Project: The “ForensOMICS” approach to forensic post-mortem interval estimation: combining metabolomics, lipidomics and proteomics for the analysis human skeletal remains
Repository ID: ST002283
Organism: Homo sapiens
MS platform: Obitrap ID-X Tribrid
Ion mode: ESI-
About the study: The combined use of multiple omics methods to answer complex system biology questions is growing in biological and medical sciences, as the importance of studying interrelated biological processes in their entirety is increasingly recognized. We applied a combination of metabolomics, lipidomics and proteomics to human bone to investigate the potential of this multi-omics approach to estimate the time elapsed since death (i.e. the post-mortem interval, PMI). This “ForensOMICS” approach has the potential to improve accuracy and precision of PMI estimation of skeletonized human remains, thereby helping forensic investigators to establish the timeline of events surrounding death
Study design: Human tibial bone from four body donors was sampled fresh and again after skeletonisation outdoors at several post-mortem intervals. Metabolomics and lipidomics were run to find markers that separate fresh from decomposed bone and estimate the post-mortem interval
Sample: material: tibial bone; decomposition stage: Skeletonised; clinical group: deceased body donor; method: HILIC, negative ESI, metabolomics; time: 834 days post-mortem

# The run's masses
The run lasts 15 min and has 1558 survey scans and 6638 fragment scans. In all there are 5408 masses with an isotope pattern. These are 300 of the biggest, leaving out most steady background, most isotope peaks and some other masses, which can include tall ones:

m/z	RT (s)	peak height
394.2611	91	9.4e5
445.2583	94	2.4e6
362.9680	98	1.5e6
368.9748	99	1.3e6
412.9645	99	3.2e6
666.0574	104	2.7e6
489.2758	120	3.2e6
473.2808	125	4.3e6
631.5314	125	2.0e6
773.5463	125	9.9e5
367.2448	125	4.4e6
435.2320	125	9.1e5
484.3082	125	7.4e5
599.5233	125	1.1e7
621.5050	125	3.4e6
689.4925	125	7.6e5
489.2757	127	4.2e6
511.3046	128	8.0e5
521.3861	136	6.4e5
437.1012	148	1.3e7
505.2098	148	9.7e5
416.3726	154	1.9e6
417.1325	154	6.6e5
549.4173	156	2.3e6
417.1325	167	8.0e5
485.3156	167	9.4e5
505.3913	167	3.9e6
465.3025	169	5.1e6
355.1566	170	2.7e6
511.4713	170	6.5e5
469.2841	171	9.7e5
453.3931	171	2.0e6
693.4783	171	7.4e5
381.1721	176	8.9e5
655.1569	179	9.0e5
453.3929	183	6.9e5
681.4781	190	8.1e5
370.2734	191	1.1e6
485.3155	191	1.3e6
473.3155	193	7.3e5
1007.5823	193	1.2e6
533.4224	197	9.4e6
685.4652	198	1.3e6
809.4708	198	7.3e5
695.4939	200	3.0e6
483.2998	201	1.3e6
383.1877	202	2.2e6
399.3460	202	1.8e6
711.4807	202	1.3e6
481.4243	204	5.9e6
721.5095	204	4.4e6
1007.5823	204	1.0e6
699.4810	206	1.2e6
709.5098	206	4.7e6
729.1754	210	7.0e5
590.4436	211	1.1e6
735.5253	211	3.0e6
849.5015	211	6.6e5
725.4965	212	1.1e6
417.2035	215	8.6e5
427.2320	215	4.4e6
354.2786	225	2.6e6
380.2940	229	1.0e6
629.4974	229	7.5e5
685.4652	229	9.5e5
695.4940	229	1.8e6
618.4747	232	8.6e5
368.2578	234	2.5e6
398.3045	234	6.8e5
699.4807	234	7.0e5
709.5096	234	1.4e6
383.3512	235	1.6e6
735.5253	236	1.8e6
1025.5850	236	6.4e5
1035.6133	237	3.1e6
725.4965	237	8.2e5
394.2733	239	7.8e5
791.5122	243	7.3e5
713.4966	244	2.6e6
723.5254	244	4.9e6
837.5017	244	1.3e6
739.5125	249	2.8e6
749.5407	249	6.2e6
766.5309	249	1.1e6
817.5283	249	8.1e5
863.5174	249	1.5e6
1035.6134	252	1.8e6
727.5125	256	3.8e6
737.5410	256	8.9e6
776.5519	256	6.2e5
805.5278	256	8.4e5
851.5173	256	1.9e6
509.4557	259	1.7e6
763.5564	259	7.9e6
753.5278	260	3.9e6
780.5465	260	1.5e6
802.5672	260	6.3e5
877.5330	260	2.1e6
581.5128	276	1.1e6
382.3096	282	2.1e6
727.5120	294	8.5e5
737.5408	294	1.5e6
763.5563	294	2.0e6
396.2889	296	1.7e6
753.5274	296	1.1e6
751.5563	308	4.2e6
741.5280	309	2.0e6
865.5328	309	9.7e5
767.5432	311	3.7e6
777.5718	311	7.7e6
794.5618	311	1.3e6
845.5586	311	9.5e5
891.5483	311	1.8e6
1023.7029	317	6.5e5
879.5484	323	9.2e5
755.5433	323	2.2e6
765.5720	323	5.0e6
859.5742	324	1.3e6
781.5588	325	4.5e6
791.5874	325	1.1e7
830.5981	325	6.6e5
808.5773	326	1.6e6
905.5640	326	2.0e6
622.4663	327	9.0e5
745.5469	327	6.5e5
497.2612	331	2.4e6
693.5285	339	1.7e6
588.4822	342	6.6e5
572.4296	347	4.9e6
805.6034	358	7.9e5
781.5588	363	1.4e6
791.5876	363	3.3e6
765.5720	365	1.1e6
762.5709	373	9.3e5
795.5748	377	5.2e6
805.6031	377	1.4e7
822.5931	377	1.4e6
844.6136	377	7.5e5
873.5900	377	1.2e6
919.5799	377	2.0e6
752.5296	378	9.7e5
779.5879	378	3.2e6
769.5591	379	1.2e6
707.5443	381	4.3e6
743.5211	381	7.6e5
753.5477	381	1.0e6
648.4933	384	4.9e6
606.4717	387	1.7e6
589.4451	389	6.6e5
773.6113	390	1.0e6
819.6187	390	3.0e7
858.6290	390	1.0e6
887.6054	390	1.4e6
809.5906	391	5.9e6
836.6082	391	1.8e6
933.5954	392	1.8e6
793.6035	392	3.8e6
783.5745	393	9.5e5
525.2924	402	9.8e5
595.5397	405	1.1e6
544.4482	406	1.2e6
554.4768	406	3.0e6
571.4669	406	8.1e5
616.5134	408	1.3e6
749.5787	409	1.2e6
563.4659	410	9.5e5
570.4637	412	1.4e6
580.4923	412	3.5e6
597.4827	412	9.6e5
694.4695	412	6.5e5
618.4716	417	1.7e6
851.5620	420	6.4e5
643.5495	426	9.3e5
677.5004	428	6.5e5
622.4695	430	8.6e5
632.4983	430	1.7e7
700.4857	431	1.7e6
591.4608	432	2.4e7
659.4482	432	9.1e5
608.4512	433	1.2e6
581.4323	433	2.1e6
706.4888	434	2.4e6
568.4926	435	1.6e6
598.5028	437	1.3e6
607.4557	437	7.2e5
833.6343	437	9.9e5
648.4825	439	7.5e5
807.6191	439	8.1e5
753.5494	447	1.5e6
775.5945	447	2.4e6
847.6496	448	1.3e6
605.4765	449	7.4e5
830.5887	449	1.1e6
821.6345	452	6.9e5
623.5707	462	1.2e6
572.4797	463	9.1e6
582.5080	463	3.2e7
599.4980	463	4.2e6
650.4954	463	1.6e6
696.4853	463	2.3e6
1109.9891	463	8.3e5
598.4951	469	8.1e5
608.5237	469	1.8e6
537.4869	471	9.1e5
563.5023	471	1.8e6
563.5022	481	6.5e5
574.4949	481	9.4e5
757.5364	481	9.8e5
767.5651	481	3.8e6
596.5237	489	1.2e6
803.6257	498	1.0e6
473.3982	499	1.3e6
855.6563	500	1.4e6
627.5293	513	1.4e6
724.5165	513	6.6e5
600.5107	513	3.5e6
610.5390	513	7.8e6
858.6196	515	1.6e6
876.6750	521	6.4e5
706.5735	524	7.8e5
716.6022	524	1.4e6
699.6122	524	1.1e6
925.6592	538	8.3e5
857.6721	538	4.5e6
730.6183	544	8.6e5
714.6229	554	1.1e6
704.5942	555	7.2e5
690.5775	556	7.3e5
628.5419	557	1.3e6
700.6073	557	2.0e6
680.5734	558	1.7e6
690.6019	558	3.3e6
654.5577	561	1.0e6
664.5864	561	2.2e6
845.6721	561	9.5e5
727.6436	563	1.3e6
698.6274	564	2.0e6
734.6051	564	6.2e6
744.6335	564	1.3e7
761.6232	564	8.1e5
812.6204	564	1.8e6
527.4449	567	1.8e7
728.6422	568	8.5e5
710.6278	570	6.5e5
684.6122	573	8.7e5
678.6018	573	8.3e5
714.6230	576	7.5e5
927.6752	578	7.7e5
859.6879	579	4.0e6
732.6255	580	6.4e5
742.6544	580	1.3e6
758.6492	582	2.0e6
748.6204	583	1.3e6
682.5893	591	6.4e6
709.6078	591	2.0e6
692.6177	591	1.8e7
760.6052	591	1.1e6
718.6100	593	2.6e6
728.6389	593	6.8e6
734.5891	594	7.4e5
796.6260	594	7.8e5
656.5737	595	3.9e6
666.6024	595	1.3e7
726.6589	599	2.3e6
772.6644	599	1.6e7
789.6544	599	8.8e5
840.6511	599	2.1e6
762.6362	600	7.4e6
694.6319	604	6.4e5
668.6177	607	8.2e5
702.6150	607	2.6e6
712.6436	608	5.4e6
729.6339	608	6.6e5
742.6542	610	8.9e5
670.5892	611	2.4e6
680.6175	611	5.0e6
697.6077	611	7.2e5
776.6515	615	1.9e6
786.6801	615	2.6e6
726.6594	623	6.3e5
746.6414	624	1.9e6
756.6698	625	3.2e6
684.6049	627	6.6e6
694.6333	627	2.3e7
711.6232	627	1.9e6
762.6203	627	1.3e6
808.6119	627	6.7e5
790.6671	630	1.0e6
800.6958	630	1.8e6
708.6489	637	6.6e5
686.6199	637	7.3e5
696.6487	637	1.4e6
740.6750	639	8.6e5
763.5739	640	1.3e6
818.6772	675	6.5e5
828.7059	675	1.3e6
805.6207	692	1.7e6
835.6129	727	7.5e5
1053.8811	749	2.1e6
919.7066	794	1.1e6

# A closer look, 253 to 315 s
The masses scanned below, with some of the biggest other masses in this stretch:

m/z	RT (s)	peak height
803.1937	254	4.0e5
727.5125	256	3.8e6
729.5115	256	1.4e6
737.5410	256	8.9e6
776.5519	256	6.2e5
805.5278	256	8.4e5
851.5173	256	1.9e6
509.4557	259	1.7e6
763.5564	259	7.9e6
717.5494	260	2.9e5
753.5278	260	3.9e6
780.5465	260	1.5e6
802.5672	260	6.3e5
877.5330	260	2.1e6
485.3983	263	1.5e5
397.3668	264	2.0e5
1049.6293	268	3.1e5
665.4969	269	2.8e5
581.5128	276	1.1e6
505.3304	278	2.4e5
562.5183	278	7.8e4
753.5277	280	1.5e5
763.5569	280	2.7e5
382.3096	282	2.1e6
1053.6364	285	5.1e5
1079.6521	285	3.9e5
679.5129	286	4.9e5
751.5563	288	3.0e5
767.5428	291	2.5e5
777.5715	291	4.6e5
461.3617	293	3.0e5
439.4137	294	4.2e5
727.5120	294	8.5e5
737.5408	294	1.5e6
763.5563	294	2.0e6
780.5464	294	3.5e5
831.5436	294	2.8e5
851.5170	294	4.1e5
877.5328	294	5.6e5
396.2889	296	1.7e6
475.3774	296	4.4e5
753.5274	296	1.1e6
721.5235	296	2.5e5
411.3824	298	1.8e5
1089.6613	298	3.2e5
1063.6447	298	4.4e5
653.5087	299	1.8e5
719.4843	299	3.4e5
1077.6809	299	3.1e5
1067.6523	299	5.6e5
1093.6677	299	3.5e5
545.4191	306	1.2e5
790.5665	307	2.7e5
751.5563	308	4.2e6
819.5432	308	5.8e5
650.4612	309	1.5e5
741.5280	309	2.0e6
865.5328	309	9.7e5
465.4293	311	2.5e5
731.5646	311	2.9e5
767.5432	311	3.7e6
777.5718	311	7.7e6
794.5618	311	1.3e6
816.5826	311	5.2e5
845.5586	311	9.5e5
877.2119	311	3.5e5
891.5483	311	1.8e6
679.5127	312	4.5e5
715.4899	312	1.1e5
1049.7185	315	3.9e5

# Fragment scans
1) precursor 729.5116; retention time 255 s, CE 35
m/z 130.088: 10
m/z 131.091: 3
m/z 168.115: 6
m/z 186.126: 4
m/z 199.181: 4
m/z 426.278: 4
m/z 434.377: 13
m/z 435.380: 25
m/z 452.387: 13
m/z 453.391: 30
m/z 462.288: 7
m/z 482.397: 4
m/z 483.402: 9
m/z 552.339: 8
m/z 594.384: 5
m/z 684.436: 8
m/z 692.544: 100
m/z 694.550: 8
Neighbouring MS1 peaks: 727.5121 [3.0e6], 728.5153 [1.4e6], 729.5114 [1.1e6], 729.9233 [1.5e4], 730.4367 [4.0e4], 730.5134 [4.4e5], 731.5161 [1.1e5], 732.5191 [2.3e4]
Ion formula probably C40H73O11-. This ion alone may not settle the call. Some main peaks are unassigned, so the spectrum may be mixed.

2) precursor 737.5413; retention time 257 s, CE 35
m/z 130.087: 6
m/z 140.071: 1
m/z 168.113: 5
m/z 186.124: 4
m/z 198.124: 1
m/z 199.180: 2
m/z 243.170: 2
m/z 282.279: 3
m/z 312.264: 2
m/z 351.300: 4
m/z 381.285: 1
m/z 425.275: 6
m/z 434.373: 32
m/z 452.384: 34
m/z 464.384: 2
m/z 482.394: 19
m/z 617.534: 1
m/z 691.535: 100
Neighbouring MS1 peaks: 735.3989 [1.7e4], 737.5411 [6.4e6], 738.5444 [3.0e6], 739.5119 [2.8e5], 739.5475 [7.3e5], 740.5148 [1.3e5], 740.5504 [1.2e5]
The ion is C40H73N4O8-. Estimated probability 0.95.
Fragment ions: 691.535 C39H71N4O6- (loss of CH2O2) | 434.373 C26H48N3O2- | 425.275 C21H37N4O5- | 186.124 C8H16N3O2- | 168.113 C8H14N3O- | 130.087 C6H12NO2-

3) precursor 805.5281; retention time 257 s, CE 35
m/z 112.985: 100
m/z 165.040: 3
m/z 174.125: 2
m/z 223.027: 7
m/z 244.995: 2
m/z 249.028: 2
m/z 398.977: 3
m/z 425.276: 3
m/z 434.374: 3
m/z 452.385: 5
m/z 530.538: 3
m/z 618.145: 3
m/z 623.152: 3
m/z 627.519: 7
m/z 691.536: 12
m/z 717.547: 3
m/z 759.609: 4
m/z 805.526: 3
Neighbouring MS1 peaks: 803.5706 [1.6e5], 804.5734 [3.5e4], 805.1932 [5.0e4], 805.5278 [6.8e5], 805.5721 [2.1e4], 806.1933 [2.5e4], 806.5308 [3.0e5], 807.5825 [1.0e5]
Comes out with scan 2, and the two masses fit one molecule, C39H72N4O6, as [M+HCOO]- there and [M+HCOO+HCOONa]- here. The ion is then C41H74N4NaO10-.
Fragment ions: 805.526 precursor | 112.985 C2H2NaO4-

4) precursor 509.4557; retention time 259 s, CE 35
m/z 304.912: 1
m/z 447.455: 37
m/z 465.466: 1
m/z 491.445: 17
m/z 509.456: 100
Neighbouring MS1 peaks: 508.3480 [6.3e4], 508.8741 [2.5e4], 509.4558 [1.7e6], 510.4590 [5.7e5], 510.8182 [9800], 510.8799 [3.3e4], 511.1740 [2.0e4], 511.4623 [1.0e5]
Likely formula C32H62O4 ([M-H]-, ion C32H61O4-). Estimated probability 0.98.
Ranked candidates for C32H62O4 [M-H]-: 30% dotriacontanedioic acid, O=C(O)CCCCCCCCCCCCCCCCCCCCCCCCCCCCCCC(=O)O | 4% 15,16-dimethyltriacontanedioic acid, CC(CCCCCCCCCCCCCC(=O)O)C(C)CCCCCCCCCCCCCC(=O)O | 66% not listed
Fragment ions: 509.456 precursor | 491.445 C32H59O3- (loss of H2O) | 447.455 C31H59O- (loss of CH2O3)

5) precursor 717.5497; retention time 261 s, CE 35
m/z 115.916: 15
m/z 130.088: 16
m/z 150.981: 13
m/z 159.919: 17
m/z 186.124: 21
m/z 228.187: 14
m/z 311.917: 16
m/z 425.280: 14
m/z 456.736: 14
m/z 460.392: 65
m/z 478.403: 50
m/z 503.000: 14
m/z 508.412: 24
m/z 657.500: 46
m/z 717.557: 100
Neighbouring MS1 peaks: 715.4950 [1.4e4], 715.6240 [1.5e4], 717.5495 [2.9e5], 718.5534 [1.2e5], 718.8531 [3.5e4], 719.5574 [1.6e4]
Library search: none. Ranked ion formulas (unconfirmed): C39H78N2O7P- 0.12.

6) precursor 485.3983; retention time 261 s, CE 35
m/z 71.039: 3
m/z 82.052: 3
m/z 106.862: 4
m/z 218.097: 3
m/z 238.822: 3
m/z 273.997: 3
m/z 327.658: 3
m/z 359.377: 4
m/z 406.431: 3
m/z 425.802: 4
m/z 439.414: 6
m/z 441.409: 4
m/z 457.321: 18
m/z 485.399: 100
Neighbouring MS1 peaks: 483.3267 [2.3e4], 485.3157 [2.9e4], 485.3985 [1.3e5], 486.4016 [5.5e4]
Ion formula probably C32H53O3-. This ion alone may not settle the call.

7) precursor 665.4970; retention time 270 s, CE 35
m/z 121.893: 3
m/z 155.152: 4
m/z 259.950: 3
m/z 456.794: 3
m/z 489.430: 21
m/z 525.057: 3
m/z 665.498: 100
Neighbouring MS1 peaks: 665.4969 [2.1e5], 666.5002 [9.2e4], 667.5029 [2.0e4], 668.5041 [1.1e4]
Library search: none. Ranked ion formulas (unconfirmed): C39H69O8- 0.13.

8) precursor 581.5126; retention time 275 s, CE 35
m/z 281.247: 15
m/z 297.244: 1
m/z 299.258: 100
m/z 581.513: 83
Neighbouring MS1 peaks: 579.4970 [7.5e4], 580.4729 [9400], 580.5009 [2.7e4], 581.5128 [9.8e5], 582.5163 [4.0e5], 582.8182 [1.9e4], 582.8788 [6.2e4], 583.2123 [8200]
Likely formula C36H70O5 ([M-H]-, ion C36H69O5-). Estimated probability 0.97.
Ranked candidates for C36H70O5 [M-H]-: 7% 12-(12-hydroxyoctadecanoyloxy)octadecanoic acid, CCCCCCC(O)CCCCCCCCCCC(=O)OC(CCCCCC)CCCCCCCCCCC(=O)O | 4% 12-(7-hydroxyoctadecanoyloxy)octadecanoic acid, CCCCCCCCCCCC(O)CCCCCC(=O)OC(CCCCCC)CCCCCCCCCCC(=O)O | 89% not listed
Fragment ions: 581.513 precursor | 299.258 C18H35O3- | 281.247 C18H33O2-

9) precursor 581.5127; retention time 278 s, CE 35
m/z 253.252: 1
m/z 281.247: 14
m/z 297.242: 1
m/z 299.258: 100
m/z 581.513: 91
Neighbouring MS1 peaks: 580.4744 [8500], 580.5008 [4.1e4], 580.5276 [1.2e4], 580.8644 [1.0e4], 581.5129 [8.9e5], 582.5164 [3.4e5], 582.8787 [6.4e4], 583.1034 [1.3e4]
Ion formula probably C36H69O5-. Estimated probability 0.65.
Fragment ions: 581.513 precursor | 299.258 C18H35O3- | 281.247 C18H33O2-

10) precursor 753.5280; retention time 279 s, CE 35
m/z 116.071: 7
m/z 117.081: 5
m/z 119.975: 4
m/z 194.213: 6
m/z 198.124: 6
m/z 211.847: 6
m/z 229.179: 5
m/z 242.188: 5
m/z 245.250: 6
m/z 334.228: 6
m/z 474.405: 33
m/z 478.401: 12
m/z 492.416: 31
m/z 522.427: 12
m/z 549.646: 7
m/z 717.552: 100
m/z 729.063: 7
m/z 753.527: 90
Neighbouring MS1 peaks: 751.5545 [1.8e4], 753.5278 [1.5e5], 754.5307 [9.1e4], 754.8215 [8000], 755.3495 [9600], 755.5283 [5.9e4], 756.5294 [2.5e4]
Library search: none. No confident formula. Losses from the precursor: HCl to 717.552.

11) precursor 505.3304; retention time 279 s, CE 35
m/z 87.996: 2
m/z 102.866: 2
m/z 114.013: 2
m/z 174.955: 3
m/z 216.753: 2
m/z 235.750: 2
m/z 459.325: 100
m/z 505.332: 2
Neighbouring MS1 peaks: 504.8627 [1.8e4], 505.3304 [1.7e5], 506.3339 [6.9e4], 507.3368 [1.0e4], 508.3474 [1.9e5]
The ion is C33H45O4-. A better scan would help confirm this. Estimated probability 0.94.
Fragment ions: 505.332 precursor | 459.325 C32H43O2- (loss of CH2O2)

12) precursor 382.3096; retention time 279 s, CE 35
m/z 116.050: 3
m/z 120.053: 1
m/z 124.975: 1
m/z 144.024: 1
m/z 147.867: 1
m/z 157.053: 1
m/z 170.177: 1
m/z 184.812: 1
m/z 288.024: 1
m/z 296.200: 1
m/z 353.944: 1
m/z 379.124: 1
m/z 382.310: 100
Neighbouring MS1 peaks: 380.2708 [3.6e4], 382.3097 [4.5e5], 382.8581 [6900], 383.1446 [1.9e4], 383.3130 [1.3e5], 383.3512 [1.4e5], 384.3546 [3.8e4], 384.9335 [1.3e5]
Ion formula probably C26H40NO-. A better scan would help confirm this.

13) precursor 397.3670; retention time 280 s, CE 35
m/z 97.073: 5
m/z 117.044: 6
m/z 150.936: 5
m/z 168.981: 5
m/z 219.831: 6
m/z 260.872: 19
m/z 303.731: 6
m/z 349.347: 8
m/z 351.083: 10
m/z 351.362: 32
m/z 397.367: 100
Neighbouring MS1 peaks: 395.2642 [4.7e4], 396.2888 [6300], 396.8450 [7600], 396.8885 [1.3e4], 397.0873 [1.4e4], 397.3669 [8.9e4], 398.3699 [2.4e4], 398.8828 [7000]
Ion formula probably C25H49O3-.

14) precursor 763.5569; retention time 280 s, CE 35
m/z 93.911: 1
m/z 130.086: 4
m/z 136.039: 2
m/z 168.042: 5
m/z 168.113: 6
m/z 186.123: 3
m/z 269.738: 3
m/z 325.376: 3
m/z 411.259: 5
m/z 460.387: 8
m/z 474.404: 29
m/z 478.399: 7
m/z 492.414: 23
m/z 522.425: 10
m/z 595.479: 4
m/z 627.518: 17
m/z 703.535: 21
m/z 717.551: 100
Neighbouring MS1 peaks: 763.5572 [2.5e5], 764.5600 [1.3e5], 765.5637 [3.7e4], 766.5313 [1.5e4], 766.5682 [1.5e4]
Ion formula probably C40H80N2O9P-. A better scan would help confirm this. Estimated probability 0.76.
Fragment ions: 717.551 C39H78N2O7P- (loss of CH2O2) | 703.535 C38H76N2O7P- (loss of C2H4O2) | 522.425 C28H61NO5P- | 492.414 C27H59NO4P- | 478.399 C26H57NO4P- | 474.404 C27H57NO3P- | 460.387 C26H55NO3P- | 168.042 C4H11NO4P- | 130.086 C6H12NO2-

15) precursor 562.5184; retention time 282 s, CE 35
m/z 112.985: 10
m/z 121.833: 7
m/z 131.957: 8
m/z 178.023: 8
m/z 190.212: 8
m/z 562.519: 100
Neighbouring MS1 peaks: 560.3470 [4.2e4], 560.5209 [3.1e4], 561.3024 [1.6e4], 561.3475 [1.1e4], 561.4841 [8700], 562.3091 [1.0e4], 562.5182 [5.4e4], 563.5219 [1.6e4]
Reads as inorganic or metal-containing ion. Estimated probability 0.65.

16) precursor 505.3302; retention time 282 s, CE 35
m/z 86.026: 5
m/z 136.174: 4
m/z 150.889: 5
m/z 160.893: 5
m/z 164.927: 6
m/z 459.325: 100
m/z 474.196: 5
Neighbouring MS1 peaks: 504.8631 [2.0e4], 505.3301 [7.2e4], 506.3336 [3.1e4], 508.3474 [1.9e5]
The ion is C33H45O4-. A better scan would help confirm this. Estimated probability 0.94.
Fragment ions: 459.325 C32H43O2- (loss of CH2O2)

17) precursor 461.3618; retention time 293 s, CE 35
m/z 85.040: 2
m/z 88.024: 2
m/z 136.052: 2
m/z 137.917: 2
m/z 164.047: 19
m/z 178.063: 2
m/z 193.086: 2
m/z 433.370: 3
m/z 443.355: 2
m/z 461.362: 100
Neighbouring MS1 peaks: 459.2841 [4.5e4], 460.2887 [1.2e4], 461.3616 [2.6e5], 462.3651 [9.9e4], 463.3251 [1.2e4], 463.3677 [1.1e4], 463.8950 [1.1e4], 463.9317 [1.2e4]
Likely formula C29H50O4 ([M-H]-, ion C29H49O4-). Estimated probability 0.96.
Ranked candidates for C29H50O4 [M-H]-: 8% CC1=C(C)C(=O)C2(CCC(C)(O)CCCC(C)CCCC(C)CCCC(C)C)OC2(C)C1=O | 8% CC(=O)C12OC(C)(CCCC(C)CCCC(C)CCCC(C)C)CCC1(O)C(=O)C(C)=C2C | 4% CC1=C(C)C2(OO)OC(C)(CCCC(C)CCCC(C)CCCC(C)C)CCC2=C(C)C1=O | 4% CC1=C(C)C(=O)C2(C)OC(C)(CCCC(C)CCCC(C)CCCC(C)C)CCC2(O)C1=O | 3% Alpha-Tocospiro A, CC(=O)C1(O)C(C)=C(C)C(=O)C12CCC(C)(CCCC(C)CCCC(C)CCCC(C)C)O2 | 73% not listed
Fragment ions: 461.362 precursor | 443.355 C29H47O3- (loss of H2O) | 433.370 C28H49O3- (loss of CO) | 193.086 C11H13O3-

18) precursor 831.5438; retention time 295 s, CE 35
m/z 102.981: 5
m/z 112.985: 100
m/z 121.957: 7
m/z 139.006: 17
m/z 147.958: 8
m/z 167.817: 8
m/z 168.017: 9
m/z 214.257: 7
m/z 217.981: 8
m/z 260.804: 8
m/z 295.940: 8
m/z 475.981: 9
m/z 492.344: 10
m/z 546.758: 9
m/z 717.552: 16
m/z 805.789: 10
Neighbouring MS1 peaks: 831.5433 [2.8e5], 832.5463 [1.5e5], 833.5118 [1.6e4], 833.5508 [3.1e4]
Ion formula probably C41H81N2NaO11P-. This ion alone may not settle the call. Estimated probability 0.80.
Fragment ions: 295.940 C4H4NNaO11P- | 112.985 C2H2NaO4-

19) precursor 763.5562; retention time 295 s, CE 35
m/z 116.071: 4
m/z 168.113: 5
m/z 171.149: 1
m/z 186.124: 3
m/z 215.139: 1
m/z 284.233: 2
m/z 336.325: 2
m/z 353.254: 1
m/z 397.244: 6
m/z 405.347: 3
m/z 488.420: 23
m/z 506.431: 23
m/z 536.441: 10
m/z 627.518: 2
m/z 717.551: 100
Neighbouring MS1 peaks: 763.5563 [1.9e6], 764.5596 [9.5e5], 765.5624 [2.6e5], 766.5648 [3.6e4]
Ion formula probably C40H80N2O9P-. A better scan would help confirm this. Estimated probability 0.73.
Fragment ions: 717.551 C39H78N2O7P- (loss of CH2O2) | 536.441 C29H63NO5P- | 506.431 C28H61NO4P- | 488.420 C28H59NO3P- | 116.071 C5H10NO2-

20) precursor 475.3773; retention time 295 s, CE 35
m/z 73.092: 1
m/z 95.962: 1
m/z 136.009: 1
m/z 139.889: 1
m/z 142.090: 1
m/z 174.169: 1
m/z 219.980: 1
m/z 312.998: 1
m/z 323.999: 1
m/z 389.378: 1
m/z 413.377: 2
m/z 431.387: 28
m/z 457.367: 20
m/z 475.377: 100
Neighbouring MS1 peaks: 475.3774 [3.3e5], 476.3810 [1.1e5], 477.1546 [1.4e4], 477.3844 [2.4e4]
Likely formula C30H52O4 ([M-H]-, ion C30H51O4-). Estimated probability 0.98.
Fragment ions: 475.377 precursor | 457.367 C30H49O3- (loss of H2O) | 431.387 C29H51O2- (loss of CO2) | 413.377 C29H49O- (loss of CH2O3) | 389.378 C27H49O- (loss of C3H2O3)

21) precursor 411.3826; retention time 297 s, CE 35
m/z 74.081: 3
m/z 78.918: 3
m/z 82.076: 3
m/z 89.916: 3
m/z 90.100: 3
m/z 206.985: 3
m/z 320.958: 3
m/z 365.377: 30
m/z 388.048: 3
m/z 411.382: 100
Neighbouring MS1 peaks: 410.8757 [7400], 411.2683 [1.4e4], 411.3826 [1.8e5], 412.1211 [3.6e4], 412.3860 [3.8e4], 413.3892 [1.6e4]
Ion formula probably C26H51O3-. Estimated probability 0.66.
Fragment ions: 411.382 precursor | 365.377 C25H49O- (loss of CH2O2)

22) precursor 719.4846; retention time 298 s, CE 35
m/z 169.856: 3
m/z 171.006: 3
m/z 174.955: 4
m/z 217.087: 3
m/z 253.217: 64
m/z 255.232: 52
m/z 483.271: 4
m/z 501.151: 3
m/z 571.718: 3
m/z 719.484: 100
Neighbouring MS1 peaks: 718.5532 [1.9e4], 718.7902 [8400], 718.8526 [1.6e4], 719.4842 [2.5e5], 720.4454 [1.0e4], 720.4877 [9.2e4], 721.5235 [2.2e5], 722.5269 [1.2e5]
Ion formula probably C38H72O10P-.
Fragment ions: 719.484 precursor | 483.271 C22H44O9P- | 255.232 C16H31O2- | 253.217 C16H29O2- | 217.087 C13H13O3- | 171.006 C3H8O6P-

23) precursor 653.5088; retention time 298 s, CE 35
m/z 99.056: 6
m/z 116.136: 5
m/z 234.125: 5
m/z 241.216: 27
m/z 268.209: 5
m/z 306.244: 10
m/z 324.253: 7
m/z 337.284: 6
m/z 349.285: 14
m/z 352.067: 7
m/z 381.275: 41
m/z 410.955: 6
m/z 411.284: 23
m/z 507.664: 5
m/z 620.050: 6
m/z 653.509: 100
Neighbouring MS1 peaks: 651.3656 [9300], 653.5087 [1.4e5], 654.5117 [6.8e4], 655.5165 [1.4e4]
Likely formula C37H70N2O7 ([M-H]-, ion C37H69N2O7-). Estimated probability 0.96.
Ranked candidates for C37H70N2O7 [M-H]-: 48% CC(C)CCCCCCCCCCCC(=O)OC(CCCCCCCCCCCC(C)C)CC(=O)NCC(=O)NC(CO)C(=O)O | 9% CCCC(C)CCCCCCCCCC(CC(=O)NCC(=O)NC(CO)C(=O)O)OC(=O)CCCCCCCCCCCC(C)C | 8% NAGlySer 15:0/17:0, CCCCCCCCCCCCCCC(=O)OC(CCCCCCCC)CCCCCCCC(=O)NCC(=O)NC(CO)C(=O)O | 35% not listed
Fragment ions: 653.509 precursor | 411.284 C22H39N2O5- | 381.275 C21H37N2O4- | 349.285 C21H37N2O2- | 337.284 C20H37N2O2- | 324.253 C19H34NO3- | 306.244 C19H32NO2- | 241.216 C15H29O2- | 99.056 C4H7N2O-

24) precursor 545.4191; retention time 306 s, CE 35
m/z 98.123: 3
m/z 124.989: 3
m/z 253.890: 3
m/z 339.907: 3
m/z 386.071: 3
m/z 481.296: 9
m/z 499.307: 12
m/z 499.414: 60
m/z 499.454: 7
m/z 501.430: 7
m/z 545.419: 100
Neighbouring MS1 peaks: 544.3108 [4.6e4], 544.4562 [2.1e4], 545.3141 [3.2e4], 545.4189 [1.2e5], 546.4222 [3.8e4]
Ion formula probably C34H57O5-. Estimated probability 0.65.
Fragment ions: 545.419 precursor | 501.430 C33H57O3- (loss of CO2) | 499.414 C33H55O3- (loss of CH2O2)

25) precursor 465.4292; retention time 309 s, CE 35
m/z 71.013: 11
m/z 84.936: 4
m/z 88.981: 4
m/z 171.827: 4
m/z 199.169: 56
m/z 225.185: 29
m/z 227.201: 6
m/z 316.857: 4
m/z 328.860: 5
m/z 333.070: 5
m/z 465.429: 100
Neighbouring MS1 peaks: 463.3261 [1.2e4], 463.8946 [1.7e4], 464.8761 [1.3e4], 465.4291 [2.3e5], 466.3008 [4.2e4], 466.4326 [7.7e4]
Likely formula C30H58O3 ([M-H]-, ion C30H57O3-). Estimated probability 0.84.
Ranked candidates for C30H58O3 [M-H]-: 12% [(Z,12R)-12-hydroxyoctadec-9-enyl] dodecanoate, CCCCCCCCCCCC(=O)OCCCCCCCCC=CCC(O)CCCCCC | 4% 16-hydroxyhexadecyl (Z)-tetradec-9-enoate, CCCCC=CCCCCCCCC(=O)OCCCCCCCCCCCCCCCCO | 3% CCCCCCCCCCCCCCCC(O)C(C=O)C(=O)CCCCCCCCCCC (in silico) | 81% not listed
Fragment ions: 465.429 precursor | 227.201 C14H27O2- | 225.185 C14H25O2- | 199.169 C12H23O2- | 71.013 C3H3O2-

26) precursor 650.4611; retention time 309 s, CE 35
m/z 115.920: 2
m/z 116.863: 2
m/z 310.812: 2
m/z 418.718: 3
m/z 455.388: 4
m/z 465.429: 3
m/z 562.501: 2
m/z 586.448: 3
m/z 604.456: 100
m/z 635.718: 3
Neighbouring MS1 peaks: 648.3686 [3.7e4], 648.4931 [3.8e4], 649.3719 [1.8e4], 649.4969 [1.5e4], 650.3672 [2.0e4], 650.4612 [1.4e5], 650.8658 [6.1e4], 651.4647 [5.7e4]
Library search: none. Ranked ion formulas (unconfirmed): C37H64NO8- 0.71; C34H68NO8S- 0.15; C44H60NO3- 0.10. Assuming C37H64NO8-: fragments: 604.456 C36H62NO6-, 455.388 C31H51O2-. Losses from the precursor: CH2O2 to 604.456.

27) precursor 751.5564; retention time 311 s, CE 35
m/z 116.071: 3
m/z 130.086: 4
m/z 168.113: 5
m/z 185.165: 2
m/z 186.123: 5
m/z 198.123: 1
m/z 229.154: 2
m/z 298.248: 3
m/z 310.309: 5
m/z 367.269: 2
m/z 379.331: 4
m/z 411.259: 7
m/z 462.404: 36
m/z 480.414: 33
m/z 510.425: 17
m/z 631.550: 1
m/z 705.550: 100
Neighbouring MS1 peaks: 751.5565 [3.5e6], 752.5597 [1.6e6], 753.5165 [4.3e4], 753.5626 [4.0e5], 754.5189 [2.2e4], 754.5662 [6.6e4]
Ion formula probably C41H75N4O8-. Estimated probability 0.55.
Fragment ions: 705.550 C40H73N4O6- (loss of CH2O2) | 480.414 C28H54N3O3- | 462.404 C28H52N3O2- | 411.259 C20H35N4O5- | 310.309 C20H40NO- | 186.123 C8H16N3O2- | 168.113 C8H14N3O- | 130.086 C6H12NO2-

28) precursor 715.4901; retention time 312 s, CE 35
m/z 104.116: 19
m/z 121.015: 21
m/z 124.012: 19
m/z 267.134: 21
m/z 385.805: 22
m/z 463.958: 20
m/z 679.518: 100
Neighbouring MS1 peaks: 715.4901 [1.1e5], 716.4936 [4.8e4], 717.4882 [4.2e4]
Ion formula probably C40H72ClO8-. This ion alone may not settle the call. Estimated probability 0.74.
Fragment ions: 679.518 C40H71O8- (loss of HCl) | 267.134 C12H24ClO4-

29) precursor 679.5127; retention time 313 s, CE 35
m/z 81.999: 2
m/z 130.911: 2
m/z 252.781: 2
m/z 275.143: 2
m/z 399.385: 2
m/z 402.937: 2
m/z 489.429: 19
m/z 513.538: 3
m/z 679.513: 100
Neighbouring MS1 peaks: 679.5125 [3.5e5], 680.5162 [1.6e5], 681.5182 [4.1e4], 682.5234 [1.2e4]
The ion is C40H71O8-. A better scan would help confirm this. Estimated probability 0.93.
Fragment ions: 679.513 precursor | 513.538 C37H69- (loss of C3H2O8) | 489.429 C32H57O3- (loss of C8H14O5) | 399.385 C25H51O3- | 275.143 C20H19O-

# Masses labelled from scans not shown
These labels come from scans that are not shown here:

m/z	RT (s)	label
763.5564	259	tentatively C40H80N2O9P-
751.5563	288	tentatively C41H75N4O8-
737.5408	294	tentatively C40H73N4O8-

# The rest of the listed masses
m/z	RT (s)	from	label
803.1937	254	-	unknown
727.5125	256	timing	probably [M+Cl]- of the molecule that gives 737.5410 (C39H72N4O6)
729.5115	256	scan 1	tentatively C40H73O11- (the spectrum may be mixed)
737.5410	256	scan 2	C40H73N4O8-, which with 727.5125 and 805.5278 fits [M+HCOO]- of C39H72N4O6
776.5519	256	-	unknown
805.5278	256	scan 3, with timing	probably [M+HCOO+HCOONa]- of the molecule that gives 737.5410 (C39H72N4O6)
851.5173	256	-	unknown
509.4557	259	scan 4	probably C32H62O4 [M-H]-
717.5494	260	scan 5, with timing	probably [M-H]- of the molecule that gives 763.5564 (tentatively C39H79N2O7P)
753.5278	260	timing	probably [M+Cl]- of the molecule that gives 763.5564 (tentatively C39H79N2O7P)
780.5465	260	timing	probably [M+NO3]- of the molecule that gives 763.5564 (tentatively C39H79N2O7P)
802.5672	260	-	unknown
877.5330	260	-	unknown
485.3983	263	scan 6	tentatively C32H53O3-
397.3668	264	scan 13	tentatively C25H49O3-
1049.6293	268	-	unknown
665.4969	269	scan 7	unknown
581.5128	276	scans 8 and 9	probably C36H70O5 [M-H]-
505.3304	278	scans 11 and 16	probably C33H45O4-
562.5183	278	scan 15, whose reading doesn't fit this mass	unknown
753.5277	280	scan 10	unknown
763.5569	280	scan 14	tentatively C40H80N2O9P-
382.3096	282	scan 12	tentatively C26H40NO-
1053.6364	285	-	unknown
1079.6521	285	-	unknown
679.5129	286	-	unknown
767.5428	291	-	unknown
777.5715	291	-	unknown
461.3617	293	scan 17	probably C29H50O4 [M-H]-
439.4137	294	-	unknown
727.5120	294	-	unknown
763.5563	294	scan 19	tentatively C40H80N2O9P-, which with 753.5274, 780.5464 and 831.5436 fits [M+HCOO]- of C39H79N2O7P
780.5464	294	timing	probably [M+NO3]- of the molecule that gives 763.5563 (tentatively C39H79N2O7P)
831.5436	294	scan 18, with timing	probably [M+HCOO+HCOONa]- of the molecule that gives 763.5563 (tentatively C39H79N2O7P)
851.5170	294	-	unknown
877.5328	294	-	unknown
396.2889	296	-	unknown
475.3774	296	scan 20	probably C30H52O4 [M-H]-
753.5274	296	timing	probably [M+Cl]- of the molecule that gives 763.5563 (tentatively C39H79N2O7P)
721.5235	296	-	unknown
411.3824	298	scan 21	tentatively C26H51O3-
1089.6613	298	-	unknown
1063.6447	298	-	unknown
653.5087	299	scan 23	probably C37H70N2O7 [M-H]-
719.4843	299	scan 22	tentatively C38H72O10P-
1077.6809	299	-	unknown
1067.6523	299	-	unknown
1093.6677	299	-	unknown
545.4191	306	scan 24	tentatively C34H57O5-
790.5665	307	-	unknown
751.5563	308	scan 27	tentatively C41H75N4O8-, which with 741.5280 and 819.5432 fits [M+HCOO]- of C40H74N4O6
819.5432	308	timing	probably [M+HCOO+HCOONa]- of the molecule that gives 751.5563 (tentatively C40H74N4O6)
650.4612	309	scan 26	unknown
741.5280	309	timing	probably [M+Cl]- of the molecule that gives 751.5563 (tentatively C40H74N4O6)
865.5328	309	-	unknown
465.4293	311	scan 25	probably C30H58O3 [M-H]-
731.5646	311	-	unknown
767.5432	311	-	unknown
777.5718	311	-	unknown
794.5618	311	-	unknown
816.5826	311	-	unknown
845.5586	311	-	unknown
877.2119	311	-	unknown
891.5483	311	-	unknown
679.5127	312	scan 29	probably C40H71O8-
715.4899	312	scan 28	tentatively C40H72ClO8-
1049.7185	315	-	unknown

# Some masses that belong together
- At 256 s, 3 masses probably come from one molecule, C39H72N4O6: 737.5410 [M+HCOO]-, 727.5125 [M+Cl]- and 805.5278 [M+HCOO+HCOONa]-.
- At 259 s, 4 masses probably come from one molecule, C39H79N2O7P: 763.5564 [M+HCOO]-, 717.5494 [M-H]-, 753.5278 [M+Cl]- and 780.5465 [M+NO3]-.
- At 294 s, 4 masses probably come from one molecule, C39H79N2O7P: 763.5563 [M+HCOO]-, 753.5274 [M+Cl]-, 780.5464 [M+NO3]- and 831.5436 [M+HCOO+HCOONa]-.
- At 308 s, 3 masses probably come from one molecule, C40H74N4O6: 751.5563 [M+HCOO]-, 741.5280 [M+Cl]- and 819.5432 [M+HCOO+HCOONa]-.